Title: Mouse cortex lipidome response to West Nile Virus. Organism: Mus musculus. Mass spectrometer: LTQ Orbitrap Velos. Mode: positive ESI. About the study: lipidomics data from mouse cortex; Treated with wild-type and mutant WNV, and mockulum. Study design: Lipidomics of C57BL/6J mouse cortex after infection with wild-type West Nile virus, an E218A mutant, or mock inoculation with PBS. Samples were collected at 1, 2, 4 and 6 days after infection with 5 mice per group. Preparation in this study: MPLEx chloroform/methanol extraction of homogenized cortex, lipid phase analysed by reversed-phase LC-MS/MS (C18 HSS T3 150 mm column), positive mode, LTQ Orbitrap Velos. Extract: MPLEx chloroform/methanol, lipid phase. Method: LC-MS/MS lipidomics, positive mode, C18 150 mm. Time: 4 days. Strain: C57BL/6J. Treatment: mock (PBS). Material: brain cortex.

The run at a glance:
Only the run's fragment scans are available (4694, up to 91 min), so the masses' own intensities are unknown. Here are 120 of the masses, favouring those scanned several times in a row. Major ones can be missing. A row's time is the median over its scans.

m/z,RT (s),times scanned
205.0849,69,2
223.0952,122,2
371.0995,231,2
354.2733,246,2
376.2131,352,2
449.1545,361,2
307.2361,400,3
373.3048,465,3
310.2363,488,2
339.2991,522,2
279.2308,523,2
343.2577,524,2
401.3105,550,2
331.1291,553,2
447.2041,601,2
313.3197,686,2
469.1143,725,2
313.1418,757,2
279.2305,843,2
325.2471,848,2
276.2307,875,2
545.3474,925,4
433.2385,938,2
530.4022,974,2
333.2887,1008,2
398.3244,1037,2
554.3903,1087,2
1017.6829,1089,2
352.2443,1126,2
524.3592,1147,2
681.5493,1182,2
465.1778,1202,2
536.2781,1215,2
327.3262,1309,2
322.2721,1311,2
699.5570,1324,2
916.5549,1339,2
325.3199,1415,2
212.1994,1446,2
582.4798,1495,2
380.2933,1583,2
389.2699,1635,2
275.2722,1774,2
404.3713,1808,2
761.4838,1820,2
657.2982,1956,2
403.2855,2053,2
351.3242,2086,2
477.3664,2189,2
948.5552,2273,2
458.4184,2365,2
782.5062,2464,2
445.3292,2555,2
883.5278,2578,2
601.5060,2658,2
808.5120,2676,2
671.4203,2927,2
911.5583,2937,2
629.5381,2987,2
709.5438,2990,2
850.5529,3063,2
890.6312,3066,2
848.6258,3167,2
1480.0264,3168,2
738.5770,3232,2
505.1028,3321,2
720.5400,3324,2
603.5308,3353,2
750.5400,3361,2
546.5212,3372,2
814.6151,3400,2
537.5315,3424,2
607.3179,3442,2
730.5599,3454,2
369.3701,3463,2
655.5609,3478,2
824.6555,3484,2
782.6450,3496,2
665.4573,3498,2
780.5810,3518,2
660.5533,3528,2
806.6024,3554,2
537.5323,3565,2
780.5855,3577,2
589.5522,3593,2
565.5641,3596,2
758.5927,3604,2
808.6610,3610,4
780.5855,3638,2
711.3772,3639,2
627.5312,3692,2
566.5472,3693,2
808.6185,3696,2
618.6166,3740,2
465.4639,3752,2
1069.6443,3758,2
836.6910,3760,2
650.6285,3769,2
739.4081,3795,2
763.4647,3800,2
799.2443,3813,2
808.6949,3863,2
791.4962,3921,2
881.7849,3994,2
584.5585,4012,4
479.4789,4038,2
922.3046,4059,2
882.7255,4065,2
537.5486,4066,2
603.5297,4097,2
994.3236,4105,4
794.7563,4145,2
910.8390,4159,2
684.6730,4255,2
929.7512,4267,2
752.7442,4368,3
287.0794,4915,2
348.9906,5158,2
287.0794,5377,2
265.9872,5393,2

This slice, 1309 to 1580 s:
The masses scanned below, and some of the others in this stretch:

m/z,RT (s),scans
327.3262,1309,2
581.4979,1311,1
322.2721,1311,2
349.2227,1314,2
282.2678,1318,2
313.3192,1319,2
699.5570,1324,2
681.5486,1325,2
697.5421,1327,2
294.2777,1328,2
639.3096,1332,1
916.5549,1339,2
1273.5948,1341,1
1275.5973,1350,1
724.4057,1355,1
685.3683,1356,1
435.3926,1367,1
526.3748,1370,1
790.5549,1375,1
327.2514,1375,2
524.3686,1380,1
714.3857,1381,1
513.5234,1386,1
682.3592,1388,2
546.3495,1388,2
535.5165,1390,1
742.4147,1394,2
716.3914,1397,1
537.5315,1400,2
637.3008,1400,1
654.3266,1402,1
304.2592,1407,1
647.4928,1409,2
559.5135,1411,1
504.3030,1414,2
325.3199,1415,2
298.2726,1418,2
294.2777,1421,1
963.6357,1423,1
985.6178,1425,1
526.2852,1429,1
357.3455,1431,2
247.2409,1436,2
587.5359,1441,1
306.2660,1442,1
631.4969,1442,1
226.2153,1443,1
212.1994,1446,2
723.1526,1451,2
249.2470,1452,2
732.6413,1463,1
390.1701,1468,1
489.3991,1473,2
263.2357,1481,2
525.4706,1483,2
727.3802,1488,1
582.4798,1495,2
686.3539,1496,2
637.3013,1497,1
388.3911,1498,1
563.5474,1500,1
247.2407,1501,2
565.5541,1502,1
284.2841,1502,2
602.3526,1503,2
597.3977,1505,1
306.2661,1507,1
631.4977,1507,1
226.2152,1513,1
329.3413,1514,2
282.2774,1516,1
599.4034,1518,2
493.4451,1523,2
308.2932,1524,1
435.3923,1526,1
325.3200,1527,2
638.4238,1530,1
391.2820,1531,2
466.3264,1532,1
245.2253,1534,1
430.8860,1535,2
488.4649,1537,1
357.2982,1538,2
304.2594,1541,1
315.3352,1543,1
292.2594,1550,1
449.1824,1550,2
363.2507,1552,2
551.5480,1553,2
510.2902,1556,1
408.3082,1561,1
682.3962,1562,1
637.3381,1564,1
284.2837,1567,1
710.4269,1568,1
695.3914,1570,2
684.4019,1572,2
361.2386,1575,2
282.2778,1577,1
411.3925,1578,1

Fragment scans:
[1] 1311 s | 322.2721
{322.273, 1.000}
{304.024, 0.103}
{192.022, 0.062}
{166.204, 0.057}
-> The ion is C20H36NO2+.

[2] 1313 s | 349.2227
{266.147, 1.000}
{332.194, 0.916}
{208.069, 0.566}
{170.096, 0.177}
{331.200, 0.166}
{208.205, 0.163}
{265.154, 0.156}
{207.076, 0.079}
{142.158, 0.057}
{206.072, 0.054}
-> Neutral losses: C2H8NO4P to 208.205. Low-mass fragments fit 170.096 C12H12N+, 142.158 C9H20N+.

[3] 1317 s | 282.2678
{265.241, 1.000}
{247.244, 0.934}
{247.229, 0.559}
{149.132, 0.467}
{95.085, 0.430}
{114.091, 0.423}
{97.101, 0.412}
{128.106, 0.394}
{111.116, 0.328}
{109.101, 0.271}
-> Neutral losses: NH3 to 265.241.

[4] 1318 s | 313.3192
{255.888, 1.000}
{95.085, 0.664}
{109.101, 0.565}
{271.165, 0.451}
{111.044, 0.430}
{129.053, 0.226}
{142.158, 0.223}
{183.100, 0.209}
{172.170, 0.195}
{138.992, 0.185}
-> Low-mass fragments fit 142.158 C9H20N+, 111.044 C6H7O2+, 109.101 C8H13+, 95.085 C7H11+.

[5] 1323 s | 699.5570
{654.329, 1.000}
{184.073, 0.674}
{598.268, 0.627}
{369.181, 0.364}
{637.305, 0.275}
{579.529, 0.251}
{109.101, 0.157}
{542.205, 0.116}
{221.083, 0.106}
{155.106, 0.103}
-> Low-mass fragments fit 155.106 C9H15O2+, 109.101 C8H13+.

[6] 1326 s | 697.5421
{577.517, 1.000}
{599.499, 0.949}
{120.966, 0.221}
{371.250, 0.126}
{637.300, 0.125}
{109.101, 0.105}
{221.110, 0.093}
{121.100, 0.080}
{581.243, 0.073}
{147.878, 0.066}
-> Low-mass fragments fit 121.100 C9H13+, 109.101 C8H13+.

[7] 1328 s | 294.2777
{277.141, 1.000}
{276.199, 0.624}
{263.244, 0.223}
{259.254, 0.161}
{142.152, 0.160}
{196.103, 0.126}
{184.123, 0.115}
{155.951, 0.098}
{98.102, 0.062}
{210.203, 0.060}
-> The ion is C19H36NO+. This scan alone may not settle the call. Much of the strong signal is not assigned to this ion.

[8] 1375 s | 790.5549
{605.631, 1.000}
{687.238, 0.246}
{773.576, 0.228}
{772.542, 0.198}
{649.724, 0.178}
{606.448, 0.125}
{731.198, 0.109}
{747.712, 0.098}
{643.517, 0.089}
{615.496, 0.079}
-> Tentative composition C42H81NO10P+. Much of the strong signal is not assigned to this ion.

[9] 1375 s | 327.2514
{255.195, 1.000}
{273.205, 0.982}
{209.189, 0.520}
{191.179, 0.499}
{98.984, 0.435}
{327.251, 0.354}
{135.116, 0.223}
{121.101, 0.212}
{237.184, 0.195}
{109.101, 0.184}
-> C19H35O4+; most likely C19H34O4 as [M+H]+. No structure assigned. Confidence 0.77.
Ranked candidates for C19H34O4 [M+H]+:
  1,6-dioxacyclohenicosane-7,21-dione, O=C1CCCCCCCCCCCCCC(=O)OCCCCO1 0.48
  other 0.52
Peak formulas, by exact mass:
  327.251 precursor
  273.205 C15H29O4+ (C4H6 lost)
  255.195 C15H27O3+ (C4H8O lost)
  237.184 C15H25O2+ (C4H10O2 lost)
  209.189 C14H25O+
  191.179 C14H23+
  135.116 C10H15+
  121.101 C9H13+
  109.101 C8H13+

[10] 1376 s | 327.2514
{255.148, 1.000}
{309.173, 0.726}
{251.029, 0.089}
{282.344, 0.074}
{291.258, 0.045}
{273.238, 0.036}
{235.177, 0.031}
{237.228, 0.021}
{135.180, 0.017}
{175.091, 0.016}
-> The ion is C19H35O4+. This scan alone may not settle the call. Much of the strong signal is not assigned to this ion.

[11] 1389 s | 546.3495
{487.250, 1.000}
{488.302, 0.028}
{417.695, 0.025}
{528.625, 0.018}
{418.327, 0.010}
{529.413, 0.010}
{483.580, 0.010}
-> Tentative composition C26H54NNaO7P+. Much of the strong signal is not assigned to this ion.

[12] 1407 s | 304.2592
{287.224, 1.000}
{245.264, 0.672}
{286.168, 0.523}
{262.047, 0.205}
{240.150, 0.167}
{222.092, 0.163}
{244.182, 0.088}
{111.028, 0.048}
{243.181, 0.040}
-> The ion is C18H35NNaO+. Another ion of the same compound would help confirm this.

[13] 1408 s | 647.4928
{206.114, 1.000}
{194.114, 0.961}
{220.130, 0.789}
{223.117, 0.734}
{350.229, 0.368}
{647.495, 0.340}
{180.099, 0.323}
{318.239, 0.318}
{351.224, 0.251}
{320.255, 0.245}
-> Tentative composition C36H68N2NaO6+. Confidence 0.50.
Peak formulas, by exact mass:
  647.495 precursor
  351.224 C17H32N2NaO4+
  350.229 C18H33NNaO4+
  320.255 C18H35NNaO2+
  318.239 C18H33NNaO2+
  223.117 C9H19O6+
  220.130 C11H19NNaO2+
  206.114 C10H17NNaO2+
  194.114 C9H17NNaO2+
  180.099 C8H15NNaO2+

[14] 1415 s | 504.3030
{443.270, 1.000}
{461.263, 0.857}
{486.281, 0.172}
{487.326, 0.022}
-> Tentative composition C23H48NNaO7P+. This scan alone may not settle the call. Much of the strong signal is not assigned to this ion.

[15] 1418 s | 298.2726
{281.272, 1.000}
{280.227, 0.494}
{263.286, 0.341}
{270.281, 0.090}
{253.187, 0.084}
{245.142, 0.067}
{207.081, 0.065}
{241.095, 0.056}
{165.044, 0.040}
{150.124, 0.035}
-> Tentative composition C18H36NO2+.

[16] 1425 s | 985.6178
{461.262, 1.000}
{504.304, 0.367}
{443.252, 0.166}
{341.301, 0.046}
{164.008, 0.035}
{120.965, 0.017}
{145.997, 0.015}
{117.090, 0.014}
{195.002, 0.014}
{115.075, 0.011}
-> The ion is C46H96N2NaO14P2+. Confidence 0.97. Class: Glycerophospholipids.
Peak formulas, by exact mass:
  504.304 C23H48NNaO7P+

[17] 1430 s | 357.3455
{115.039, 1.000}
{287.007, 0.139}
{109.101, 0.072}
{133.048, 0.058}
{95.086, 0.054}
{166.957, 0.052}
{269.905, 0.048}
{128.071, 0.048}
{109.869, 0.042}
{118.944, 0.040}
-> Low-mass fragments fit 115.039 C5H7O3+, 109.101 C8H13+, 95.086 C7H11+.

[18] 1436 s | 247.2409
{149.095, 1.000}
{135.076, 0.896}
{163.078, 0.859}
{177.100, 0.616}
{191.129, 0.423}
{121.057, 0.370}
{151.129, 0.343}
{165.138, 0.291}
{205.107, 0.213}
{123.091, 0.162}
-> The ion is C18H31+. This scan alone may not settle the call. Much of the strong signal is not assigned to this ion.

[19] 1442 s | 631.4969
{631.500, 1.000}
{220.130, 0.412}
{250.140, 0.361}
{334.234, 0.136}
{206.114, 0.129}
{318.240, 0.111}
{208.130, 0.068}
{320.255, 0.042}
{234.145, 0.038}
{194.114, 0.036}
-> Not annotated.

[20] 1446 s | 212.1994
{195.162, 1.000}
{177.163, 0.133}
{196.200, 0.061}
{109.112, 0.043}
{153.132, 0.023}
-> Tentative composition C13H26NO+. This scan alone may not settle the call.

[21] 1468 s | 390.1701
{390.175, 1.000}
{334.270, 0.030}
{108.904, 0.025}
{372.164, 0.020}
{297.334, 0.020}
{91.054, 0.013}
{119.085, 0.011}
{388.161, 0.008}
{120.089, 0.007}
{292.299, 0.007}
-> Low-mass fragments fit 119.085 C9H11+, 91.054 C7H7+.

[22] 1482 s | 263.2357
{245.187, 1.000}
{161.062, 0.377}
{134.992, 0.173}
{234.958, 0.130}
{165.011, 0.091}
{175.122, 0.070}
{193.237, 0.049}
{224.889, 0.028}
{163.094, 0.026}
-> The ion is C18H31O+. This scan alone may not settle the call. Much of the strong signal is not assigned to this ion.

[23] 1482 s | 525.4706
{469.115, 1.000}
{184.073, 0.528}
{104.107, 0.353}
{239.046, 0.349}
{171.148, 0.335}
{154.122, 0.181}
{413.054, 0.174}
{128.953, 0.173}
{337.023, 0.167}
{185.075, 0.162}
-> Low-mass fragments fit 154.122 C9H16NO+, 104.107 C5H14NO+.

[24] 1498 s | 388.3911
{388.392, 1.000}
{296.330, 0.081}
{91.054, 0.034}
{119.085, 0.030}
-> N-Benzyldimethylstearyl ammonium, CCCCCCCCCCCCCCCCCC[N+](C)(C)Cc1ccccc1 or a close isomer (C27H50N, [M]+). Confidence 0.96. Class: Benzene and substituted derivatives.
Peak formulas, by exact mass:
  388.392 precursor
  296.330 C20H42N+ (C7H8 lost)
  119.085 C9H11+
  91.054 C7H7+

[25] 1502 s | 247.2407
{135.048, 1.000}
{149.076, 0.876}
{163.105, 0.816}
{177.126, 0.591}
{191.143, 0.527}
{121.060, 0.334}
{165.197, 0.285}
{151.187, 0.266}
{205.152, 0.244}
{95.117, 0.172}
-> The ion is C18H31+. This scan alone may not settle the call. Much of the strong signal is not assigned to this ion.

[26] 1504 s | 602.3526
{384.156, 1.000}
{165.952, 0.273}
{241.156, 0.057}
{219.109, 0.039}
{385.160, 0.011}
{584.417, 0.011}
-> Likely Cn1c(=O)n(Cc2cc(C(C)(C)C)c(O)c(C(C)(C)C)c2)c(=O)n(Cc2cc(C(C)(C)C)c(O)c(C(C)(C)C)c2)c1=O (C34H49N3O5, [M+Na]+). Confidence 0.73. Class: Benzene and substituted derivatives. This scan alone may not settle the call.
Ranked candidates for C34H49N3O5 [M+Na]+:
  Cn1c(=O)n(Cc2cc(C(C)(C)C)c(O)c(C(C)(C)C)c2)c(=O)n(Cc2cc(C(C)(C)C)c(O)c(C(C)(C)C)c2)c1=O 0.73
  other 0.27
Peak formulas, by exact mass:
  384.156 C23H23NNaO3+
  241.156 C15H22NaO+

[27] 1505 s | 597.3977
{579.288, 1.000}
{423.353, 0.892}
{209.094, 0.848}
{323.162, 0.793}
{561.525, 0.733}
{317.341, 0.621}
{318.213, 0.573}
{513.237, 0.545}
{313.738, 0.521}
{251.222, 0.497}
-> Elutes with scan 26, and the two masses fit one molecule, C34H49N3O5, as [M+Na]+ there and [M+NH4]+ here. That would make the ion C34H53N4O5+.

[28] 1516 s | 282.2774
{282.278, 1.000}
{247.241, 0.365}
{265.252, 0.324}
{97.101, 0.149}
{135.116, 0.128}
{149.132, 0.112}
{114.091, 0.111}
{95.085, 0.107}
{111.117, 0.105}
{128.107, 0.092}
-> Tentatively the lipid FA 18:1 amide (C18H35NO, [M+H]+). Confidence 0.53.
Peak formulas, by exact mass:
  282.278 precursor
  265.252 C18H33O+ (NH3 lost)
  247.241 C18H31+ (H2O + NH3 lost)
  149.132 C11H17+
  135.116 C10H15+
  128.107 C7H14NO+
  114.091 C6H12NO+
  111.117 C8H15+
  97.101 C7H13+
  95.085 C7H11+

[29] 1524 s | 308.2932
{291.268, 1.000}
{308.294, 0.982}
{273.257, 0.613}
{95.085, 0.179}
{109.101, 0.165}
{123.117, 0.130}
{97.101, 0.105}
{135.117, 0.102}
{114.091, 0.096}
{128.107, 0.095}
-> The ion is C20H38NO+. Confidence 0.99.
Peak formulas, by exact mass:
  308.294 precursor
  291.268 C20H35O+ (NH3 lost)
  273.257 C20H33+ (H2O + NH3 lost)
  135.117 C10H15+
  128.107 C7H14NO+
  123.117 C9H15+
  114.091 C6H12NO+
  109.101 C8H13+
  97.101 C7H13+
  95.085 C7H11+

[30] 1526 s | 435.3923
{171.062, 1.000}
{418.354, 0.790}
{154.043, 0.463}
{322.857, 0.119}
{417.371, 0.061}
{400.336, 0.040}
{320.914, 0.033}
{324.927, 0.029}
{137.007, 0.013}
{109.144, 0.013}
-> Tentative composition C27H51N2O2+. This scan alone may not settle the call.

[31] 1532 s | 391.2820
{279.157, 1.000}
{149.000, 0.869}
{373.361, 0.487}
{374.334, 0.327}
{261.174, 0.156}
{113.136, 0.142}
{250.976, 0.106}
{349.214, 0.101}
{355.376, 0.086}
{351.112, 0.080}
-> Tentative composition C24H39O4+.

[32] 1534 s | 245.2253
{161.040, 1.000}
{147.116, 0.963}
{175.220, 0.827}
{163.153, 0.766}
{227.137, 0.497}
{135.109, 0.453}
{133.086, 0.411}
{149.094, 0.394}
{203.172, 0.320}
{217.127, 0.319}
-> The ion is C18H29+. This scan alone may not settle the call. Much of the strong signal is not assigned to this ion.

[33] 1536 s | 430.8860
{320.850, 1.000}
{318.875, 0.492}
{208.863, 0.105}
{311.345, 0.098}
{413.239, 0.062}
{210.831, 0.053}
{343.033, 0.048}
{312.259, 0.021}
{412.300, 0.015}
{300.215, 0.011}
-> Likely inorganic or metal-containing ion. This scan alone may not settle the call. Confidence 0.78.

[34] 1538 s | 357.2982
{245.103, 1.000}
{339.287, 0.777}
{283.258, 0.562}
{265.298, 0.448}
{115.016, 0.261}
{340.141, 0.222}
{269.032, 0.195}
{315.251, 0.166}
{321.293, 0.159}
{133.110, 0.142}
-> Tentative composition C21H41O4+. Much of the strong signal is not assigned to this ion.

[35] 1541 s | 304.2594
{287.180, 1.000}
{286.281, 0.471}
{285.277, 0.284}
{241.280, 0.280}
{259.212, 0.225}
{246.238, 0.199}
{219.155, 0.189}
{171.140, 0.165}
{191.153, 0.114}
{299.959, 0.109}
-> The ion is C18H35NNaO+. Another ion of the same compound would help confirm this.

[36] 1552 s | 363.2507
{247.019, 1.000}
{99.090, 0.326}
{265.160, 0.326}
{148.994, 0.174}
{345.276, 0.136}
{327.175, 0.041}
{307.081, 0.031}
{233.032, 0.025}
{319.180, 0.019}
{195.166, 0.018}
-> The ion is C22H35O4+. This scan alone may not settle the call. Much of the strong signal is not assigned to this ion.

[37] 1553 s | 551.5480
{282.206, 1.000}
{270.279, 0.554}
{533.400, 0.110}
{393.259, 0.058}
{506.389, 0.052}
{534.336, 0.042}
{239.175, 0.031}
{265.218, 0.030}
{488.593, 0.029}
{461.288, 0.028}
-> Tentative composition C35H71N2O2+. This scan alone may not settle the call. Much of the strong signal is not assigned to this ion.

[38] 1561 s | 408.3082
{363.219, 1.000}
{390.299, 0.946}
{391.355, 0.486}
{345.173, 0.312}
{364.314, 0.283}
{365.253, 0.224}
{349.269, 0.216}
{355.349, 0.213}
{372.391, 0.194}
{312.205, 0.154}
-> Tentative composition C24H42NO4+.

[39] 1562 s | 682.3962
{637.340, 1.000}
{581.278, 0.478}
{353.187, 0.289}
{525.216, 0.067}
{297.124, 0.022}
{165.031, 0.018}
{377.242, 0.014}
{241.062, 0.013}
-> Neutral losses: C2H7N to 637.340.

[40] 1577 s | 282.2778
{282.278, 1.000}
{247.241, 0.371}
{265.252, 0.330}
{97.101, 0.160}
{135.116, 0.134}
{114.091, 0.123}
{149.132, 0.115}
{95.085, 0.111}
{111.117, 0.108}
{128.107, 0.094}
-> Tentatively the lipid FA 18:1 amide (C18H35NO, [M+H]+). Confidence 0.53.
Peak formulas, by exact mass:
  282.278 precursor
  265.252 C18H33O+ (NH3 lost)
  247.241 C18H31+ (H2O + NH3 lost)
  149.132 C11H17+
  135.116 C10H15+
  128.107 C7H14NO+
  114.091 C6H12NO+
  111.117 C8H15+
  97.101 C7H13+
  95.085 C7H11+

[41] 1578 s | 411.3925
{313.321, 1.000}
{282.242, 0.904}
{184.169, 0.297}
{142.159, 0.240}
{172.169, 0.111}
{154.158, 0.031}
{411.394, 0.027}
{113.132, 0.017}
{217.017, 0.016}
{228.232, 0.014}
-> C25H51N2O2+; most likely C25H50N2O2 as [M+H]+. No structure assigned. Confidence 0.72. Class: Fatty Acyls.
Peak formulas, by exact mass:
  411.394 precursor
  313.321 C19H41N2O+ (C6H10O lost)
  282.242 C17H32NO2+
  184.169 C11H22NO+
  172.169 C10H22NO+
  142.159 C9H20N+

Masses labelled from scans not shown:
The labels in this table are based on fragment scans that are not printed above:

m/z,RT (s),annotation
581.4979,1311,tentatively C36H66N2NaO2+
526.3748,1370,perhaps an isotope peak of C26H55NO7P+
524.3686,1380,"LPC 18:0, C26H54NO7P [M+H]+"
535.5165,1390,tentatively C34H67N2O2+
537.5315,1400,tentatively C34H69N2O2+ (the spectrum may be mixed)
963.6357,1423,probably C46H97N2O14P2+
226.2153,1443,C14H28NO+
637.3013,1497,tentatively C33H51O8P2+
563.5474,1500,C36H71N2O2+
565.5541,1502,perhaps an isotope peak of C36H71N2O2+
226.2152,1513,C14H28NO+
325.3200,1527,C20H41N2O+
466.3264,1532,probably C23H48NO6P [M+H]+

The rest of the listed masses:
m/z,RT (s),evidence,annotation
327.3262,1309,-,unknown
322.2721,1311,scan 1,probably C20H36NO2+
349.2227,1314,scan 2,unknown
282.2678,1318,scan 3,unknown
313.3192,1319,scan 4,unknown
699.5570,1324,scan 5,unknown
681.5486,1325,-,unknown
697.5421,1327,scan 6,unknown
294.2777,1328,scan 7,probably C19H36NO+ (the spectrum may be mixed)
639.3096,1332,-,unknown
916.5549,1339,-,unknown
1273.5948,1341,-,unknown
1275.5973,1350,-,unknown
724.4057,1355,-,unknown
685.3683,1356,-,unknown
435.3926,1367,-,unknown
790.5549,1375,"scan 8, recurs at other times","tentatively C42H81NO10P+ (the spectrum may be mixed) (perhaps background, or a peak's tail)"
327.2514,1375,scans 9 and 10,probably C19H34O4 [M+H]+
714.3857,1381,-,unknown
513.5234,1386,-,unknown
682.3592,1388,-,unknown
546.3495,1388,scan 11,tentatively C26H54NNaO7P+ (the spectrum may be mixed)
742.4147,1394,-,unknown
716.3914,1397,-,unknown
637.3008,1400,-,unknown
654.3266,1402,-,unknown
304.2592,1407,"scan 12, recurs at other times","probably C18H35NNaO+ (perhaps background, or a peak's tail)"
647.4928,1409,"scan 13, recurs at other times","tentatively C36H68N2NaO6+ (perhaps background, or a peak's tail)"
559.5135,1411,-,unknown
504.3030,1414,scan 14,tentatively C23H48NNaO7P+ (the spectrum may be mixed)
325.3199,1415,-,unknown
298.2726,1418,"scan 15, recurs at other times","tentatively C18H36NO2+ (perhaps background, or a peak's tail)"
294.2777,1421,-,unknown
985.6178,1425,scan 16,C46H96N2NaO14P2+
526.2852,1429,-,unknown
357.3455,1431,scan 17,unknown
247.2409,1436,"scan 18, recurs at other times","probably C18H31+ (the spectrum may be mixed) (perhaps background, or a peak's tail)"
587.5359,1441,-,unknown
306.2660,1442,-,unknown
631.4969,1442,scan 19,unknown
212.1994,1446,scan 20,tentatively C13H26NO+
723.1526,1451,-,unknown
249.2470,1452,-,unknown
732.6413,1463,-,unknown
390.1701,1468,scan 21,unknown
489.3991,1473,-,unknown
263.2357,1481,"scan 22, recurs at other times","probably C18H31O+ (the spectrum may be mixed) (perhaps background, or a peak's tail)"
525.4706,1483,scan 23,unknown
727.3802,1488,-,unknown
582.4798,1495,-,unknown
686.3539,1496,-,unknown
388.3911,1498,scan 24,"N-Benzyldimethylstearyl ammonium or an isomer, C27H50N [M]+, usually a lab contaminant"
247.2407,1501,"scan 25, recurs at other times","probably C18H31+ (the spectrum may be mixed) (perhaps background, or a peak's tail)"
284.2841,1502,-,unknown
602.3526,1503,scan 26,"likely Cn1c(=O)n(Cc2cc(C(C)(C)C)c(O)c(C(C)(C)C)c2)c(=O)n(Cc2cc(C(C)(C)C)c(O)c(C(C)(C)C)c2)c1=O, C34H49N3O5 [M+Na]+, usually a lab contaminant"
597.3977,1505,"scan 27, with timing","probably [M+NH4]+ of the molecule that gives 602.3526 (C34H49N3O5), usually a lab contaminant"
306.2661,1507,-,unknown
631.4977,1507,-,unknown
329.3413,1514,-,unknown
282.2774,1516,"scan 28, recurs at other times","tentatively FA 18:1 amide, C18H35NO [M+H]+, usually a lab contaminant (perhaps background, or a peak's tail)"
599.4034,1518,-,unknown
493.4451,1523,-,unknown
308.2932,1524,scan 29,C20H38NO+
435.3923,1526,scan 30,tentatively C27H51N2O2+
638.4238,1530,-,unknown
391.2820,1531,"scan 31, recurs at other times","tentatively C24H39O4+ (perhaps background, or a peak's tail)"
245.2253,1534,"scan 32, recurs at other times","probably C18H29+ (the spectrum may be mixed) (perhaps background, or a peak's tail)"
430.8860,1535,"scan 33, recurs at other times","probably an inorganic or metal-containing ion (perhaps background, or a peak's tail)"
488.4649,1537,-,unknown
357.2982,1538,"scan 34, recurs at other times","tentatively C21H41O4+ (the spectrum may be mixed) (perhaps background, or a peak's tail)"
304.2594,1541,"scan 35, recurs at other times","probably C18H35NNaO+ (perhaps background, or a peak's tail)"
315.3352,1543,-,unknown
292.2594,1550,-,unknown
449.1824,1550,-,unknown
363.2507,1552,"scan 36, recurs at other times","probably C22H35O4+ (the spectrum may be mixed) (perhaps background, or a peak's tail)"
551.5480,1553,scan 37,tentatively C35H71N2O2+ (the spectrum may be mixed)
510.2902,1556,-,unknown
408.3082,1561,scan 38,tentatively C24H42NO4+
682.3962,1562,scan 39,unknown
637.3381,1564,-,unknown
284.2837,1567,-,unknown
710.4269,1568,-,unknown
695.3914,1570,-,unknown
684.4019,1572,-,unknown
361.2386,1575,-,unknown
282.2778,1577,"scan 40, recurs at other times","tentatively FA 18:1 amide, C18H35NO [M+H]+, usually a lab contaminant (perhaps background, or a peak's tail)"
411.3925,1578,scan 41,probably C25H50N2O2 [M+H]+

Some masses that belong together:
- At 1503 s, 2 masses probably come from one molecule, likely Cn1c(=O)n(Cc2cc(C(C)(C)C)c(O)c(C(C)(C)C)c2)c(=O)n(Cc2cc(C(C)(C)C)c(O)c(C(C)(C)C)c2)c1=O (C34H49N3O5), usually a lab contaminant: 602.3526 [M+Na]+ and 597.3977 [M+NH4]+.